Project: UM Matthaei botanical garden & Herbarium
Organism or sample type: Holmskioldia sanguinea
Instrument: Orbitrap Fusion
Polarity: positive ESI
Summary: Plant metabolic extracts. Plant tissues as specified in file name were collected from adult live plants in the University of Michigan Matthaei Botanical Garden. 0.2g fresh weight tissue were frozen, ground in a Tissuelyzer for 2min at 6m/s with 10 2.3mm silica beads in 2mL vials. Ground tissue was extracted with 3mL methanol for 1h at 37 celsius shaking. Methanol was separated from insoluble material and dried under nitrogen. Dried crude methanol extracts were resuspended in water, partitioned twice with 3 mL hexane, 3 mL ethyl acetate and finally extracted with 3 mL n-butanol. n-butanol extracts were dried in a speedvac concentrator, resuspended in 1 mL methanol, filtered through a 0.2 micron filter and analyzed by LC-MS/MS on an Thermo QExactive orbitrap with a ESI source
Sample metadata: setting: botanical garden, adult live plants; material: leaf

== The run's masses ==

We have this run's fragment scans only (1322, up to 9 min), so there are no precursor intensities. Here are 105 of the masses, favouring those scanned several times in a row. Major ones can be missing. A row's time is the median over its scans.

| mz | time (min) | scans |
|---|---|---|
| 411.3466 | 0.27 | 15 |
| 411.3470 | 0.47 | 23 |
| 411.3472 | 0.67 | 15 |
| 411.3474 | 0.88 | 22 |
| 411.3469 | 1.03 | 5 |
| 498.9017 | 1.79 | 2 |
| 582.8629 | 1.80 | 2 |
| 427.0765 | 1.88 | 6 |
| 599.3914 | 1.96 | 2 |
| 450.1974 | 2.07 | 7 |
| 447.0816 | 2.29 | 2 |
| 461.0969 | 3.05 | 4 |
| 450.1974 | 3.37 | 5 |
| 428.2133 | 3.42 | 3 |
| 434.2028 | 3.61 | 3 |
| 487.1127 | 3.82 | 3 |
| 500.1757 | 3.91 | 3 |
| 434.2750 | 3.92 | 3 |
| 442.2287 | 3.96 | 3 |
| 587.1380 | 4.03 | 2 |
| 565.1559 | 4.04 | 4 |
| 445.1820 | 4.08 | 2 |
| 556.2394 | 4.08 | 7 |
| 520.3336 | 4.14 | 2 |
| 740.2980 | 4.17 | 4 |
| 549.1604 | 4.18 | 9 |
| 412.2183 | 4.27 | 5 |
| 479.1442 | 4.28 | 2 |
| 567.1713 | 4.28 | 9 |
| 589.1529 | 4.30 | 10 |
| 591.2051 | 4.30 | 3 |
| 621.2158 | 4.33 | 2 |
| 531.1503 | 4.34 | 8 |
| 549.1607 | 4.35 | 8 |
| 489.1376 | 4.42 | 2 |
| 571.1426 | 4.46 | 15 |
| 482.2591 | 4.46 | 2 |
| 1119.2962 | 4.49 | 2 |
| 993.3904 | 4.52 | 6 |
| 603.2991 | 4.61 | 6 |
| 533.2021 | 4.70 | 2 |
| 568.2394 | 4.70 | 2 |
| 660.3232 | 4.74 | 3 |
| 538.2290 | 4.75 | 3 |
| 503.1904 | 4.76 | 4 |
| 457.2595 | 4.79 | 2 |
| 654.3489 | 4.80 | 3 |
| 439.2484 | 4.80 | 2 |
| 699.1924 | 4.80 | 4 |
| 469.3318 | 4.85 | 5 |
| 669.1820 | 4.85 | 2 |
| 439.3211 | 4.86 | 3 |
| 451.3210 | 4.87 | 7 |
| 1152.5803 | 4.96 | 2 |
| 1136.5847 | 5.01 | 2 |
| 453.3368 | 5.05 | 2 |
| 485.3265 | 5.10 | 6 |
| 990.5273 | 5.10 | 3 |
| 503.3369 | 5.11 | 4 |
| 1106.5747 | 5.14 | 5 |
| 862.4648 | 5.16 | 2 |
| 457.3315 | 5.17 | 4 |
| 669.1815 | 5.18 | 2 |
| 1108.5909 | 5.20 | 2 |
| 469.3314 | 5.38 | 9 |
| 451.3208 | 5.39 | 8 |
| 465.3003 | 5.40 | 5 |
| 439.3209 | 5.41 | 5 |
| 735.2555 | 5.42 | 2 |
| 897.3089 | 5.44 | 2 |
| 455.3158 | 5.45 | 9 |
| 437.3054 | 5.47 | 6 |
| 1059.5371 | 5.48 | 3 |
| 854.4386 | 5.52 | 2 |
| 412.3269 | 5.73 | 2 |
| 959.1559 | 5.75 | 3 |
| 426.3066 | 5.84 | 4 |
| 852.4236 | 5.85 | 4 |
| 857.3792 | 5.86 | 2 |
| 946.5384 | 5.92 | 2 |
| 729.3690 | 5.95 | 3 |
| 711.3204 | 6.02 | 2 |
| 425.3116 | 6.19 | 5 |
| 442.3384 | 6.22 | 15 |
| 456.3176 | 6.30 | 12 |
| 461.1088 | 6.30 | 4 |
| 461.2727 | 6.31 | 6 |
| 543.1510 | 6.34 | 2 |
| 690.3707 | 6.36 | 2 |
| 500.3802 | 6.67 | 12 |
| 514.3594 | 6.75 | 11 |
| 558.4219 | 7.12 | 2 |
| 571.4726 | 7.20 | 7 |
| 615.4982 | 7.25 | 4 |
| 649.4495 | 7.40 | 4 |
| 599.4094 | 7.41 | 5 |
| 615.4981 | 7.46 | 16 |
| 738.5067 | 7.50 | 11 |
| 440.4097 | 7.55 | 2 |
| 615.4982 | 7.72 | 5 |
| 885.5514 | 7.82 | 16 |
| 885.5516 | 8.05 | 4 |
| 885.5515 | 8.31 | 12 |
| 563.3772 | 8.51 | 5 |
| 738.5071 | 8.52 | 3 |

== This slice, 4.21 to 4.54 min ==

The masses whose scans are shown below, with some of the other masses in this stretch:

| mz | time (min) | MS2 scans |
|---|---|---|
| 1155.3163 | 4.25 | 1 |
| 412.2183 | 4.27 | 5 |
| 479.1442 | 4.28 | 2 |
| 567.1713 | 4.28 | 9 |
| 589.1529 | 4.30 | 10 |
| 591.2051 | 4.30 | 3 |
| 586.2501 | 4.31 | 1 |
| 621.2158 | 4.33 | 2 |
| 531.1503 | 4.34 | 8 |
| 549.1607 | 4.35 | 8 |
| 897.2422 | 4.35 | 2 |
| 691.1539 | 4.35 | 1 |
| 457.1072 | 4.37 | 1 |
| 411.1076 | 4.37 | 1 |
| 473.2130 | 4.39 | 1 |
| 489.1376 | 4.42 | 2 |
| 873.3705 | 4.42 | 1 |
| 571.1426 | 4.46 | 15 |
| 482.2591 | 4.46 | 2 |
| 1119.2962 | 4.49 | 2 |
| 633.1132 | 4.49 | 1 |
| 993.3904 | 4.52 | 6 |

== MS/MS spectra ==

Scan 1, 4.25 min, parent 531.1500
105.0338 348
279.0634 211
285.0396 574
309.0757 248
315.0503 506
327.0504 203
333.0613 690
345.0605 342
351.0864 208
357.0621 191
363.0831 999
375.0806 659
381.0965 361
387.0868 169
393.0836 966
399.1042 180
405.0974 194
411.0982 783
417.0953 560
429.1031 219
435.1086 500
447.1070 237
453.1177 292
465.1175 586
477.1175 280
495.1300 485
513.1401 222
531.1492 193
Ion formula probably C26H27O12+.
Peaks:
105.0338: C7H5O+
285.0396: C15H9O6+
309.0757: C18H13O5+
315.0503: C16H11O7+
327.0504: C17H11O7+
333.0613: C16H13O8+
345.0605: C17H13O8+
351.0864: C20H15O6+
357.0621: C18H13O8+
381.0965: C21H17O7+
387.0868: C23H15O6+
393.0836: C18H17O10+
405.0974: C23H17O7+
429.1031: C18H21O12+
435.1086: C24H19O8+
447.1070: C25H19O8+
453.1177: C24H21O9+ loss of C2H6O3
465.1175: C25H21O9+
477.1175: C26H21O9+ loss of 3 H2O
495.1300: C26H23O10+ loss of 2 H2O
513.1401: C26H25O11+ loss of H2O
531.1492: C26H27O12+ (precursor)

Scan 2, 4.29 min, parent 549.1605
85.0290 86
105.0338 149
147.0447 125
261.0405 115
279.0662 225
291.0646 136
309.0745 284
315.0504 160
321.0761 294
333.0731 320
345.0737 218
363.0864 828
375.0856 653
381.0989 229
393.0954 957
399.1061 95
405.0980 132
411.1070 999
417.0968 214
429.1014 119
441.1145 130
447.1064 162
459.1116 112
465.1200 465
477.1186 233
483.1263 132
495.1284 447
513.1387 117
Tentatively O=c1cc(-c2ccccc2)oc2c(C3OC(CO)C(O)C(O)C3O)c(O)c(C3OC(CO)C(O)C3O)c(O)c12 or a related isomer (C26H28O13, [M+H]+).

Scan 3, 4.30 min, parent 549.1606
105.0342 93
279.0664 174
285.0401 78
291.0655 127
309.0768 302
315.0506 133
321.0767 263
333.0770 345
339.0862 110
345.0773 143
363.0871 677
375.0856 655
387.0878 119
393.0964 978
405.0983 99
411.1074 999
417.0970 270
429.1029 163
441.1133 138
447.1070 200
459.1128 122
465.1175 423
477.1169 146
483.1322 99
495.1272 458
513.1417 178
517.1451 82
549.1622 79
Likely formula C26H28O13 ([M+H]+, ion C26H29O13+).
Peaks:
105.0342: C7H5O+
279.0664: C17H11O4+
285.0401: C15H9O6+
291.0655: C18H11O4+
309.0768: C18H13O5+
315.0506: C16H11O7+
321.0767: C19H13O5+
339.0862: C19H15O6+
387.0878: C23H15O6+
405.0983: C23H17O7+
411.1074: C22H19O8+
417.0970: C24H17O7+
429.1029: C18H21O12+
447.1070: C25H19O8+
459.1128: C19H23O13+ loss of C7H6
465.1175: C25H21O9+
513.1417: C26H25O11+ loss of 2 H2O
549.1622: C26H29O13+ (precursor)
Ranked candidates for C26H28O13 [M+H]+:
Chrysin 6-C-arabinoside 8-C-glucoside, O=c1cc(-c2ccccc2)oc2c(C3OC(CO)C(O)C(O)C3O)c(O)c(C3OCC(O)C(O)C3O)c(O)c12, p=0.12
Chrysin 6-C-glucoside 8-C-arabinoside, O=c1cc(-c2ccccc2)oc2c(C3OCC(O)C(O)C3O)c(O)c(C3OC(CO)C(O)C(O)C3O)c(O)c12, p=0.11
O=c1cc(-c2ccccc2)oc2c(C3OC(CO)C(O)C3O)c(O)c(C3OC(CO)C(O)C(O)C3O)c(O)c12, p=0.06
O=c1cc(-c2ccccc2)oc2c(C3OC(CO)C(O)C(O)C3O)c(O)c(C3OC(CO)C(O)C3O)c(O)c12, p=0.06
not listed, p=0.65

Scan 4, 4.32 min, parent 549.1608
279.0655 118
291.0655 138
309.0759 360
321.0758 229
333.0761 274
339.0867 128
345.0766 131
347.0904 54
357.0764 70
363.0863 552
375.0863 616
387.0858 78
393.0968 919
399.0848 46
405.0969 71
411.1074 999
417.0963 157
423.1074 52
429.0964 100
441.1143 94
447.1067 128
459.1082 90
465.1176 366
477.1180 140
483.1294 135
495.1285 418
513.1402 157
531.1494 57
Likely formula C26H28O13 ([M+H]+, ion C26H29O13+). Likely class: Flavonoids.
Peaks:
279.0655: C17H11O4+
291.0655: C18H11O4+
309.0759: C18H13O5+
321.0758: C19H13O5+
339.0867: C19H15O6+
387.0858: C23H15O6+
405.0969: C23H17O7+
411.1074: C22H19O8+
417.0963: C24H17O7+
423.1074: C23H19O8+
429.0964: C25H17O7+
459.1082: C26H19O8+
465.1176: C25H21O9+
477.1180: C26H21O9+
483.1294: C25H23O10+
495.1285: C26H23O10+ loss of 3 H2O
513.1402: C26H25O11+ loss of 2 H2O
531.1494: C26H27O12+ loss of H2O
Ranked candidates for C26H28O13 [M+H]+:
Chrysin 6-C-arabinoside 8-C-glucoside, O=c1cc(-c2ccccc2)oc2c(C3OC(CO)C(O)C(O)C3O)c(O)c(C3OCC(O)C(O)C3O)c(O)c12, p=0.12
Chrysin 6-C-glucoside 8-C-arabinoside, O=c1cc(-c2ccccc2)oc2c(C3OCC(O)C(O)C3O)c(O)c(C3OC(CO)C(O)C(O)C3O)c(O)c12, p=0.11
O=c1cc(-c2ccccc2)oc2c(C3OC(CO)C(O)C3O)c(O)c(C3OC(CO)C(O)C(O)C3O)c(O)c12, p=0.06
O=c1cc(-c2ccccc2)oc2c(C3OC(CO)C(O)C(O)C3O)c(O)c(C3OC(CO)C(O)C3O)c(O)c12, p=0.06
not listed, p=0.65

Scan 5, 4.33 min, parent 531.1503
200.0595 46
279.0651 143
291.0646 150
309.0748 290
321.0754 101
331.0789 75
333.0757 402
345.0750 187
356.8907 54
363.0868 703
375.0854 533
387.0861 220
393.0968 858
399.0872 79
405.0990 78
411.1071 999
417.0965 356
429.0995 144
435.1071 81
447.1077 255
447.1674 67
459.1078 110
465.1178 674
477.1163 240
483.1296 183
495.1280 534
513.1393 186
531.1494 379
Elutes with scan 2, and the two masses fit one molecule, C26H28O13, as [M+H]+ there and [M+H-H2O]+ here. The ion is then C26H27O12+.
Peaks:
279.0651: C17H11O4+
321.0754: C19H13O5+
333.0757: C20H13O5+
363.0868: C21H15O6+
387.0861: C23H15O6+
393.0968: C22H17O7+
399.0872: C24H15O6+
405.0990: C23H17O7+
411.1071: C22H19O8+
417.0965: C24H17O7+
435.1071: C24H19O8+
447.1077: C25H19O8+
447.1674: C23H27O9+ loss of C3O3
459.1078: C26H19O8+
465.1178: C25H21O9+
483.1296: C25H23O10+ loss of CH4O2
495.1280: C26H23O10+ loss of 2 H2O
513.1393: C26H25O11+ loss of H2O
531.1494: C26H27O12+ (precursor)
Ranked candidates for C26H28O13 [M+H-H2O]+:
Chrysin 6-C-arabinoside 8-C-glucoside, O=c1cc(-c2ccccc2)oc2c(C3OC(CO)C(O)C(O)C3O)c(O)c(C3OCC(O)C(O)C3O)c(O)c12, p=0.09
Chrysin 6-C-glucoside 8-C-arabinoside, O=c1cc(-c2ccccc2)oc2c(C3OCC(O)C(O)C3O)c(O)c(C3OC(CO)C(O)C(O)C3O)c(O)c12, p=0.04
not listed, p=0.87

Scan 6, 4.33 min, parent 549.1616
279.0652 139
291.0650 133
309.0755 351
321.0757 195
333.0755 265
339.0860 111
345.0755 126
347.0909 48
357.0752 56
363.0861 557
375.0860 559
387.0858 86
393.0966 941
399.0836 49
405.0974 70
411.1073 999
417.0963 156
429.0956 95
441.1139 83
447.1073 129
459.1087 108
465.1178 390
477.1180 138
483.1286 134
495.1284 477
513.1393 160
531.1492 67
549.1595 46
Likely formula C26H28O13 ([M+H]+, ion C26H29O13+).
Peaks:
279.0652: C17H11O4+
291.0650: C18H11O4+
309.0755: C18H13O5+
321.0757: C19H13O5+
339.0860: C19H15O6+
387.0858: C23H15O6+
405.0974: C23H17O7+
411.1073: C22H19O8+
417.0963: C24H17O7+
447.1073: C25H19O8+
459.1087: C26H19O8+
465.1178: C25H21O9+
477.1180: C26H21O9+
483.1286: C25H23O10+
495.1284: C26H23O10+ loss of 3 H2O
513.1393: C26H25O11+ loss of 2 H2O
531.1492: C26H27O12+ loss of H2O
549.1595: C26H29O13+ (precursor)
Ranked candidates for C26H28O13 [M+H]+:
Chrysin 6-C-arabinoside 8-C-glucoside, O=c1cc(-c2ccccc2)oc2c(C3OC(CO)C(O)C(O)C3O)c(O)c(C3OCC(O)C(O)C3O)c(O)c12, p=0.12
Chrysin 6-C-glucoside 8-C-arabinoside, O=c1cc(-c2ccccc2)oc2c(C3OCC(O)C(O)C3O)c(O)c(C3OC(CO)C(O)C(O)C3O)c(O)c12, p=0.11
O=c1cc(-c2ccccc2)oc2c(C3OC(CO)C(O)C3O)c(O)c(C3OC(CO)C(O)C(O)C3O)c(O)c12, p=0.06
O=c1cc(-c2ccccc2)oc2c(C3OC(CO)C(O)C(O)C3O)c(O)c(C3OC(CO)C(O)C3O)c(O)c12, p=0.06
not listed, p=0.65

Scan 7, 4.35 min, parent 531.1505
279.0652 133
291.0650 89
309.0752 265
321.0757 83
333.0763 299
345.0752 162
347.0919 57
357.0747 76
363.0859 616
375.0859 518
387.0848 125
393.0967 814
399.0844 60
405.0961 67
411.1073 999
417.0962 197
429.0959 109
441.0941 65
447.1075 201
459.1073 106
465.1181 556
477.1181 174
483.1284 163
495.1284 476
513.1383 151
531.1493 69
Elutes with scan 2, and together they fit one molecule, C26H28O13, as [M+H]+ there and [M+H-H2O]+ here. The ion is then C26H27O12+.
Peaks:
279.0652: C17H11O4+
291.0650: C18H11O4+
309.0752: C18H13O5+
321.0757: C19H13O5+
333.0763: C20H13O5+
347.0919: C21H15O5+
363.0859: C21H15O6+
393.0967: C22H17O7+
411.1073: C22H19O8+
417.0962: C24H17O7+
447.1075: C25H19O8+
459.1073: C26H19O8+
465.1181: C25H21O9+
477.1181: C26H21O9+ loss of 3 H2O
483.1284: C25H23O10+ loss of CH4O2
495.1284: C26H23O10+ loss of 2 H2O
513.1383: C26H25O11+ loss of H2O
531.1493: C26H27O12+ (precursor)
Ranked candidates for C26H28O13 [M+H-H2O]+:
Chrysin 6-C-arabinoside 8-C-glucoside, O=c1cc(-c2ccccc2)oc2c(C3OC(CO)C(O)C(O)C3O)c(O)c(C3OCC(O)C(O)C3O)c(O)c12, p=0.09
Chrysin 6-C-glucoside 8-C-arabinoside, O=c1cc(-c2ccccc2)oc2c(C3OCC(O)C(O)C3O)c(O)c(C3OC(CO)C(O)C(O)C3O)c(O)c12, p=0.04
not listed, p=0.87

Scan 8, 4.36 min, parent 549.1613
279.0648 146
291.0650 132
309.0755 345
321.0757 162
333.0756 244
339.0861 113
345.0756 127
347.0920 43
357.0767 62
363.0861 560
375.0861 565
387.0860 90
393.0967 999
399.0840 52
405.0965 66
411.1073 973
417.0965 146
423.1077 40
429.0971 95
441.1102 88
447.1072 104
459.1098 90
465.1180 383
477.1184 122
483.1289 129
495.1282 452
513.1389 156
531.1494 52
The ion is C26H29O13+. Likely class: Flavonoids.
Peaks:
279.0648: C17H11O4+
291.0650: C18H11O4+
309.0755: C18H13O5+
321.0757: C19H13O5+
339.0861: C19H15O6+
387.0860: C23H15O6+
405.0965: C23H17O7+
411.1073: C22H19O8+
417.0965: C24H17O7+
423.1077: C23H19O8+
429.0971: C25H17O7+
447.1072: C25H19O8+
459.1098: C26H19O8+
465.1180: C25H21O9+
477.1184: C26H21O9+
483.1289: C25H23O10+
495.1282: C26H23O10+ loss of 3 H2O
513.1389: C26H25O11+ loss of 2 H2O
531.1494: C26H27O12+ loss of H2O

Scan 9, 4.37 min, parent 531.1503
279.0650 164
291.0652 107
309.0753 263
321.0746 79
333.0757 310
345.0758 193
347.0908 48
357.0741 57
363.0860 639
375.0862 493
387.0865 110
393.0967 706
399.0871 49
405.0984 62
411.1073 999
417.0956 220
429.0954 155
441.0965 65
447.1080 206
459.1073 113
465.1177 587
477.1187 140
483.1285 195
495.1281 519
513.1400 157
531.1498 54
Appears at about the same time as scan 2, and together they fit one molecule, C26H28O13, as [M+H]+ there and [M+H-H2O]+ here. The ion is then C26H27O12+.
Peaks:
279.0650: C17H11O4+
291.0652: C18H11O4+
309.0753: C18H13O5+
333.0757: C20H13O5+
363.0860: C21H15O6+
387.0865: C23H15O6+
393.0967: C22H17O7+
399.0871: C24H15O6+
405.0984: C23H17O7+
411.1073: C22H19O8+
441.0965: C26H17O7+
447.1080: C25H19O8+
459.1073: C26H19O8+
465.1177: C25H21O9+
477.1187: C26H21O9+ loss of 3 H2O
483.1285: C25H23O10+ loss of CH4O2
495.1281: C26H23O10+ loss of 2 H2O
513.1400: C26H25O11+ loss of H2O
531.1498: C26H27O12+ (precursor)
Ranked candidates for C26H28O13 [M+H-H2O]+:
Chrysin 6-C-arabinoside 8-C-glucoside, O=c1cc(-c2ccccc2)oc2c(C3OC(CO)C(O)C(O)C3O)c(O)c(C3OCC(O)C(O)C3O)c(O)c12, p=0.09
Chrysin 6-C-glucoside 8-C-arabinoside, O=c1cc(-c2ccccc2)oc2c(C3OCC(O)C(O)C3O)c(O)c(C3OC(CO)C(O)C(O)C3O)c(O)c12, p=0.04
not listed, p=0.87

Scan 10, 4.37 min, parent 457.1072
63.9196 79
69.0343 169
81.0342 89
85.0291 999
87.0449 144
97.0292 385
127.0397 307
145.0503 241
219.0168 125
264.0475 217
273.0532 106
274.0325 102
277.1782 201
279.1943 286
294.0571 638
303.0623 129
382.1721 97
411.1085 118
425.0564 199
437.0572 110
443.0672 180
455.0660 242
Fragments with one fitting formula: 127.0397 C6H7O3+, 97.0292 C5H5O2+, 85.0291 C4H5O2+, 81.0342 C5H5O+. Candidate ion formulas, none certain: C16H22N2NaO12+ 0.40; C22H21N2O7S+ 0.34.

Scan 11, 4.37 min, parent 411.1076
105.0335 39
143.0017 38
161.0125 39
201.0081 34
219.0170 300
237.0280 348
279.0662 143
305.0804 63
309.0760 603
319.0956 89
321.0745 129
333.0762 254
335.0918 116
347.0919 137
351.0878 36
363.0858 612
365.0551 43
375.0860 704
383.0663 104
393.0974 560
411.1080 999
The ion is C22H19O8+.
Peaks:
105.0335: C7H5O+
279.0662: C17H11O4+
305.0804: C19H13O4+
309.0760: C18H13O5+
333.0762: C20H13O5+ loss of C2H6O3
335.0918: C20H15O5+ loss of C2H4O3
347.0919: C21H15O5+ loss of CH2O2 + H2O
351.0878: C20H15O6+ loss of C2H4O2
363.0858: C21H15O6+ loss of CH4O2
375.0860: C22H15O6+ loss of 2 H2O
393.0974: C22H17O7+ loss of H2O
411.1080: C22H19O8+ (precursor)

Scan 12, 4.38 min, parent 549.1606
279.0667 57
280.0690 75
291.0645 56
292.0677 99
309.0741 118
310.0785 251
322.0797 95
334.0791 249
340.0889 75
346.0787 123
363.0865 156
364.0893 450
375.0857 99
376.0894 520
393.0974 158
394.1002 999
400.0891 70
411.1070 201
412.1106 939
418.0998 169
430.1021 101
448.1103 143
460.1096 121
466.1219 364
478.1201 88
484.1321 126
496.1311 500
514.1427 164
The ion is C26H29O13+. A better scan would help confirm this. Some main peaks are unassigned, so the spectrum may be mixed.

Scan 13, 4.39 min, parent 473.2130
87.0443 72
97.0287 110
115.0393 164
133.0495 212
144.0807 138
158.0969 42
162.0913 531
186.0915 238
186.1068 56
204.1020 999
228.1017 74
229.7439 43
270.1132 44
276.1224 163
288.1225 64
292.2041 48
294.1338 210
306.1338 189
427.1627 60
Likely formula C21H29NO10 ([M+NH4]+, ion C21H33N2O10+).
Peaks:
87.0443: C4H7O2+
97.0287: C5H5O2+
115.0393: C5H7O3+
133.0495: C5H9O4+
144.0807: C10H10N+
158.0969: C11H12N+
162.0913: C10H12NO+
186.0915: C12H12NO+
204.1020: C12H14NO2+
228.1017: C14H14NO2+
294.1338: C15H20NO5+
306.1338: C16H20NO5+

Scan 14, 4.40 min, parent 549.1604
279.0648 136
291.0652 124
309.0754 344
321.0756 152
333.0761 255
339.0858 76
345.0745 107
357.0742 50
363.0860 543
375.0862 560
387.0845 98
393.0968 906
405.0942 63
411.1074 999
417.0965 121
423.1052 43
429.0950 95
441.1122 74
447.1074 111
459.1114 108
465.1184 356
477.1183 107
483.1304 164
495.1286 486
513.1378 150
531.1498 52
Likely formula C26H28O13 ([M+H]+, ion C26H29O13+). Likely class: Flavonoids.
Peaks:
279.0648: C17H11O4+
291.0652: C18H11O4+
309.0754: C18H13O5+
321.0756: C19H13O5+
339.0858: C19H15O6+
411.1074: C22H19O8+
417.0965: C24H17O7+
447.1074: C25H19O8+
465.1184: C25H21O9+
477.1183: C26H21O9+
483.1304: C25H23O10+
495.1286: C26H23O10+ loss of 3 H2O
531.1498: C26H27O12+ loss of H2O
Ranked candidates for C26H28O13 [M+H]+:
Chrysin 6-C-arabinoside 8-C-glucoside, O=c1cc(-c2ccccc2)oc2c(C3OC(CO)C(O)C(O)C3O)c(O)c(C3OCC(O)C(O)C3O)c(O)c12, p=0.12
Chrysin 6-C-glucoside 8-C-arabinoside, O=c1cc(-c2ccccc2)oc2c(C3OCC(O)C(O)C3O)c(O)c(C3OC(CO)C(O)C(O)C3O)c(O)c12, p=0.11
O=c1cc(-c2ccccc2)oc2c(C3OC(CO)C(O)C3O)c(O)c(C3OC(CO)C(O)C(O)C3O)c(O)c12, p=0.06
O=c1cc(-c2ccccc2)oc2c(C3OC(CO)C(O)C(O)C3O)c(O)c(C3OC(CO)C(O)C3O)c(O)c12, p=0.06
not listed, p=0.65

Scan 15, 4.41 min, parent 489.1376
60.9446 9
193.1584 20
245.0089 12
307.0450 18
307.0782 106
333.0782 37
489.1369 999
Ion formula probably C22H26NaO11+.

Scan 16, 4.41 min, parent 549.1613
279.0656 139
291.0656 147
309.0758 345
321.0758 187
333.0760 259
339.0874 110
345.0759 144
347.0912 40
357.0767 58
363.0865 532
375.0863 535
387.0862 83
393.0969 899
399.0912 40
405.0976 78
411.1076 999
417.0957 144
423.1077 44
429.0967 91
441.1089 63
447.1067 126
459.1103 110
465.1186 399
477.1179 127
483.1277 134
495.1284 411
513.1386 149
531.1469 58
Likely formula C26H28O13 ([M+H]+, ion C26H29O13+). Likely class: Flavonoids.
Peaks:
279.0656: C17H11O4+
291.0656: C18H11O4+
309.0758: C18H13O5+
321.0758: C19H13O5+
339.0874: C19H15O6+
387.0862: C23H15O6+
405.0976: C23H17O7+
411.1076: C22H19O8+
423.1077: C23H19O8+
429.0967: C25H17O7+
447.1067: C25H19O8+
465.1186: C25H21O9+
477.1179: C26H21O9+
495.1284: C26H23O10+ loss of 3 H2O
513.1386: C26H25O11+ loss of 2 H2O
Ranked candidates for C26H28O13 [M+H]+:
Chrysin 6-C-arabinoside 8-C-glucoside, O=c1cc(-c2ccccc2)oc2c(C3OC(CO)C(O)C(O)C3O)c(O)c(C3OCC(O)C(O)C3O)c(O)c12, p=0.12
Chrysin 6-C-glucoside 8-C-arabinoside, O=c1cc(-c2ccccc2)oc2c(C3OCC(O)C(O)C3O)c(O)c(C3OC(CO)C(O)C(O)C3O)c(O)c12, p=0.11
O=c1cc(-c2ccccc2)oc2c(C3OC(CO)C(O)C3O)c(O)c(C3OC(CO)C(O)C(O)C3O)c(O)c12, p=0.06
O=c1cc(-c2ccccc2)oc2c(C3OC(CO)C(O)C(O)C3O)c(O)c(C3OC(CO)C(O)C3O)c(O)c12, p=0.06
not listed, p=0.65

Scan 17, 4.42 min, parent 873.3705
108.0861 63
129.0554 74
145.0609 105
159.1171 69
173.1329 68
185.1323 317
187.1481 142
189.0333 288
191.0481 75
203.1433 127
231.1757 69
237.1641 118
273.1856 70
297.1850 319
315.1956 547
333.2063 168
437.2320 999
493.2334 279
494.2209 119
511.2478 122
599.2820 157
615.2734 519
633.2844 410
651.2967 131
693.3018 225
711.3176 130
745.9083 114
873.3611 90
Neutral losses: C6H10O5 to 711.3176. Fragments with one fitting formula: 173.1329 C13H17+, 159.1171 C12H15+, 145.0609 C5H9N2O3+, 129.0554 C6H9O3+.

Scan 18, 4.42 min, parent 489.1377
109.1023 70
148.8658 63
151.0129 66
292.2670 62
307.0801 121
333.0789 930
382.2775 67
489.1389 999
Ion formula probably C22H26NaO11+. A better scan would help confirm this.
Peaks:
109.1023: C8H13+
307.0801: C13H16NaO7+
333.0789: C11H18NaO10+
489.1389: C22H26NaO11+ (precursor)

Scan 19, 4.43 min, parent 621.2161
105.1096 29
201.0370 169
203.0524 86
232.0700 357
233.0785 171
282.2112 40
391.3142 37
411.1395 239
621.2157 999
Likely formula C28H38O14 ([M+Na]+, ion C28H38NaO14+).

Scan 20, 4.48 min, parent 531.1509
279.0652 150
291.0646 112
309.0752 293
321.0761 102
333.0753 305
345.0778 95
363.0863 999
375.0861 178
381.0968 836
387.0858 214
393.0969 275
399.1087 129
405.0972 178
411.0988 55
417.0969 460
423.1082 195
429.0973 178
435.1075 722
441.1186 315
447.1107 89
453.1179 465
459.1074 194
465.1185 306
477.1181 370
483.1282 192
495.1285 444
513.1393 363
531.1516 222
Elutes with scan 2, and the two masses fit one molecule, C26H28O13, as [M+H]+ there and [M+H-H2O]+ here. Without that clue: Likely Chrysin 6-C-glucoside 8-C-arabinoside, O=c1cc(-c2ccccc2)oc2c(C3OCC(O)C(O)C3O)c(O)c(C3OC(CO)C(O)C(O)C3O)c(O)c12 or a close isomer (C26H28O13, [M+H-H2O]+). Likely class: Flavonoids.
Peaks:
279.0652: C17H11O4+
321.0761: C19H13O5+
333.0753: C20H13O5+
363.0863: C21H15O6+
381.0968: C21H17O7+
387.0858: C23H15O6+
393.0969: C22H17O7+
399.1087: C21H19O8+
405.0972: C23H17O7+
417.0969: C24H17O7+
423.1082: C23H19O8+
429.0973: C25H17O7+
435.1075: C24H19O8+
441.1186: C23H21O9+ loss of C3H6O3
453.1179: C24H21O9+ loss of C2H6O3
459.1074: C26H19O8+
465.1185: C25H21O9+
477.1181: C26H21O9+ loss of 3 H2O
483.1282: C25H23O10+ loss of CH4O2
495.1285: C26H23O10+ loss of 2 H2O
513.1393: C26H25O11+ loss of H2O
531.1516: C26H27O12+ (precursor)
Ranked candidates for C26H28O13 [M+H-H2O]+:
Chrysin 6-C-glucoside 8-C-arabinoside, O=c1cc(-c2ccccc2)oc2c(C3OCC(O)C(O)C3O)c(O)c(C3OC(CO)C(O)C(O)C3O)c(O)c12, p=0.24
Chrysin 6-C-arabinoside 8-C-glucoside, O=c1cc(-c2ccccc2)oc2c(C3OC(CO)C(O)C(O)C3O)c(O)c(C3OCC(O)C(O)C3O)c(O)c12, p=0.06
not listed, p=0.70

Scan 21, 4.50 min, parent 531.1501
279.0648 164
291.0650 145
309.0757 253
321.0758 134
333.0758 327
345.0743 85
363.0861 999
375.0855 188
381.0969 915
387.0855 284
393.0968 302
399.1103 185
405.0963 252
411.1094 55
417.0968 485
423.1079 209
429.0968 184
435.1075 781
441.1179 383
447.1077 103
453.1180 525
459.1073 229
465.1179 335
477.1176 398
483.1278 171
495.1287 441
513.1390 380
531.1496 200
This mass peaks at the same time as that of scan 2, and the two masses fit one molecule, C26H28O13, as [M+H]+ there and [M+H-H2O]+ here. Without that clue: Likely Chrysin 6-C-glucoside 8-C-arabinoside, O=c1cc(-c2ccccc2)oc2c(C3OCC(O)C(O)C3O)c(O)c(C3OC(CO)C(O)C(O)C3O)c(O)c12 or a close isomer (C26H28O13, [M+H-H2O]+). Likely class: Flavonoids.
Peaks:
279.0648: C17H11O4+
291.0650: C18H11O4+
309.0757: C18H13O5+
321.0758: C19H13O5+
333.0758: C20H13O5+
363.0861: C21H15O6+
381.0969: C21H17O7+
393.0968: C22H17O7+
405.0963: C23H17O7+
411.1094: C22H19O8+
417.0968: C24H17O7+
423.1079: C23H19O8+
429.0968: C25H17O7+
435.1075: C24H19O8+
441.1179: C23H21O9+ loss of C3H6O3
447.1077: C25H19O8+
453.1180: C24H21O9+ loss of C2H6O3
459.1073: C26H19O8+
465.1179: C25H21O9+
477.1176: C26H21O9+ loss of 3 H2O
483.1278: C25H23O10+ loss of CH4O2
495.1287: C26H23O10+ loss of 2 H2O
513.1390: C26H25O11+ loss of H2O
531.1496: C26H27O12+ (precursor)
Ranked candidates for C26H28O13 [M+H-H2O]+:
Chrysin 6-C-glucoside 8-C-arabinoside, O=c1cc(-c2ccccc2)oc2c(C3OCC(O)C(O)C3O)c(O)c(C3OC(CO)C(O)C(O)C3O)c(O)c12, p=0.24
Chrysin 6-C-arabinoside 8-C-glucoside, O=c1cc(-c2ccccc2)oc2c(C3OC(CO)C(O)C(O)C3O)c(O)c(C3OCC(O)C(O)C3O)c(O)c12, p=0.06
not listed, p=0.70

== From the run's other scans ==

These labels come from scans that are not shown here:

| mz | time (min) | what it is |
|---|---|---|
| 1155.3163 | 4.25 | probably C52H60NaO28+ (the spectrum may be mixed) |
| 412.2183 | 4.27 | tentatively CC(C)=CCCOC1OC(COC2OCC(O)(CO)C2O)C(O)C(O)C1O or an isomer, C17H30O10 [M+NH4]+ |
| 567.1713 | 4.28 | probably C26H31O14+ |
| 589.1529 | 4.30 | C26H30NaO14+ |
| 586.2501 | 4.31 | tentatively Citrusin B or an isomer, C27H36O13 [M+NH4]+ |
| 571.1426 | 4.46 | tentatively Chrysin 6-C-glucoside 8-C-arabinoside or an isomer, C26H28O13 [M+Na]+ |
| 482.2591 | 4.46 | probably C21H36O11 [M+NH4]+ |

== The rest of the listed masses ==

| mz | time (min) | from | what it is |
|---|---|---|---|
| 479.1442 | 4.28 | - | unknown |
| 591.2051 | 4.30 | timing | probably [M+Na]+ of the molecule that gives 586.2501 (tentatively Citrusin B or an isomer) |
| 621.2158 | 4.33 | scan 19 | probably C28H38O14 [M+Na]+ |
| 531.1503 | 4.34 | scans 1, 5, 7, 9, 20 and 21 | likely Chrysin 6-C-glucoside 8-C-arabinoside or an isomer, C26H28O13 [M+H-H2O]+ |
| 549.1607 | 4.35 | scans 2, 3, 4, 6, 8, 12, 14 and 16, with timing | tentatively O=c1cc(-c2ccccc2)oc2c(C3OC(CO)C(O)C(O)C3O)c(O)c(C3OC(CO)C(O)C3O)c(O)c12 or an isomer, C26H28O13 [M+H]+, though it may just be [M+H]+ of the molecule that gives 531.1503 (likely Chrysin 6-C-glucoside 8-C-arabinoside or an isomer) |
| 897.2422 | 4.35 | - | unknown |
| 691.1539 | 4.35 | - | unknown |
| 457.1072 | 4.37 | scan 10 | unknown |
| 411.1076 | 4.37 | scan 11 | C22H19O8+ |
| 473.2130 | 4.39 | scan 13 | probably C21H29NO10 [M+NH4]+ |
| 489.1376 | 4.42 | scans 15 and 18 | tentatively C22H26NaO11+ |
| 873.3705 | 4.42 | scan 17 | unknown |
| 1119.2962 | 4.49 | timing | probably [2M+Na]+ of the molecule that gives 571.1426 (tentatively Chrysin 6-C-glucoside 8-C-arabinoside or an isomer) |
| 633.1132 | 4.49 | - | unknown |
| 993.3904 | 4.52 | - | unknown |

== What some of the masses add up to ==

- At 4.31 min, 2 masses probably come from one molecule, tentatively Citrusin B or an isomer (C27H36O13): 586.2501 [M+NH4]+ and 591.2051 [M+Na]+.
- At 4.46 min, 2 masses probably come from one molecule, tentatively Chrysin 6-C-glucoside 8-C-arabinoside or an isomer (C26H28O13): 571.1426 [M+Na]+ and 1119.2962 [2M+Na]+.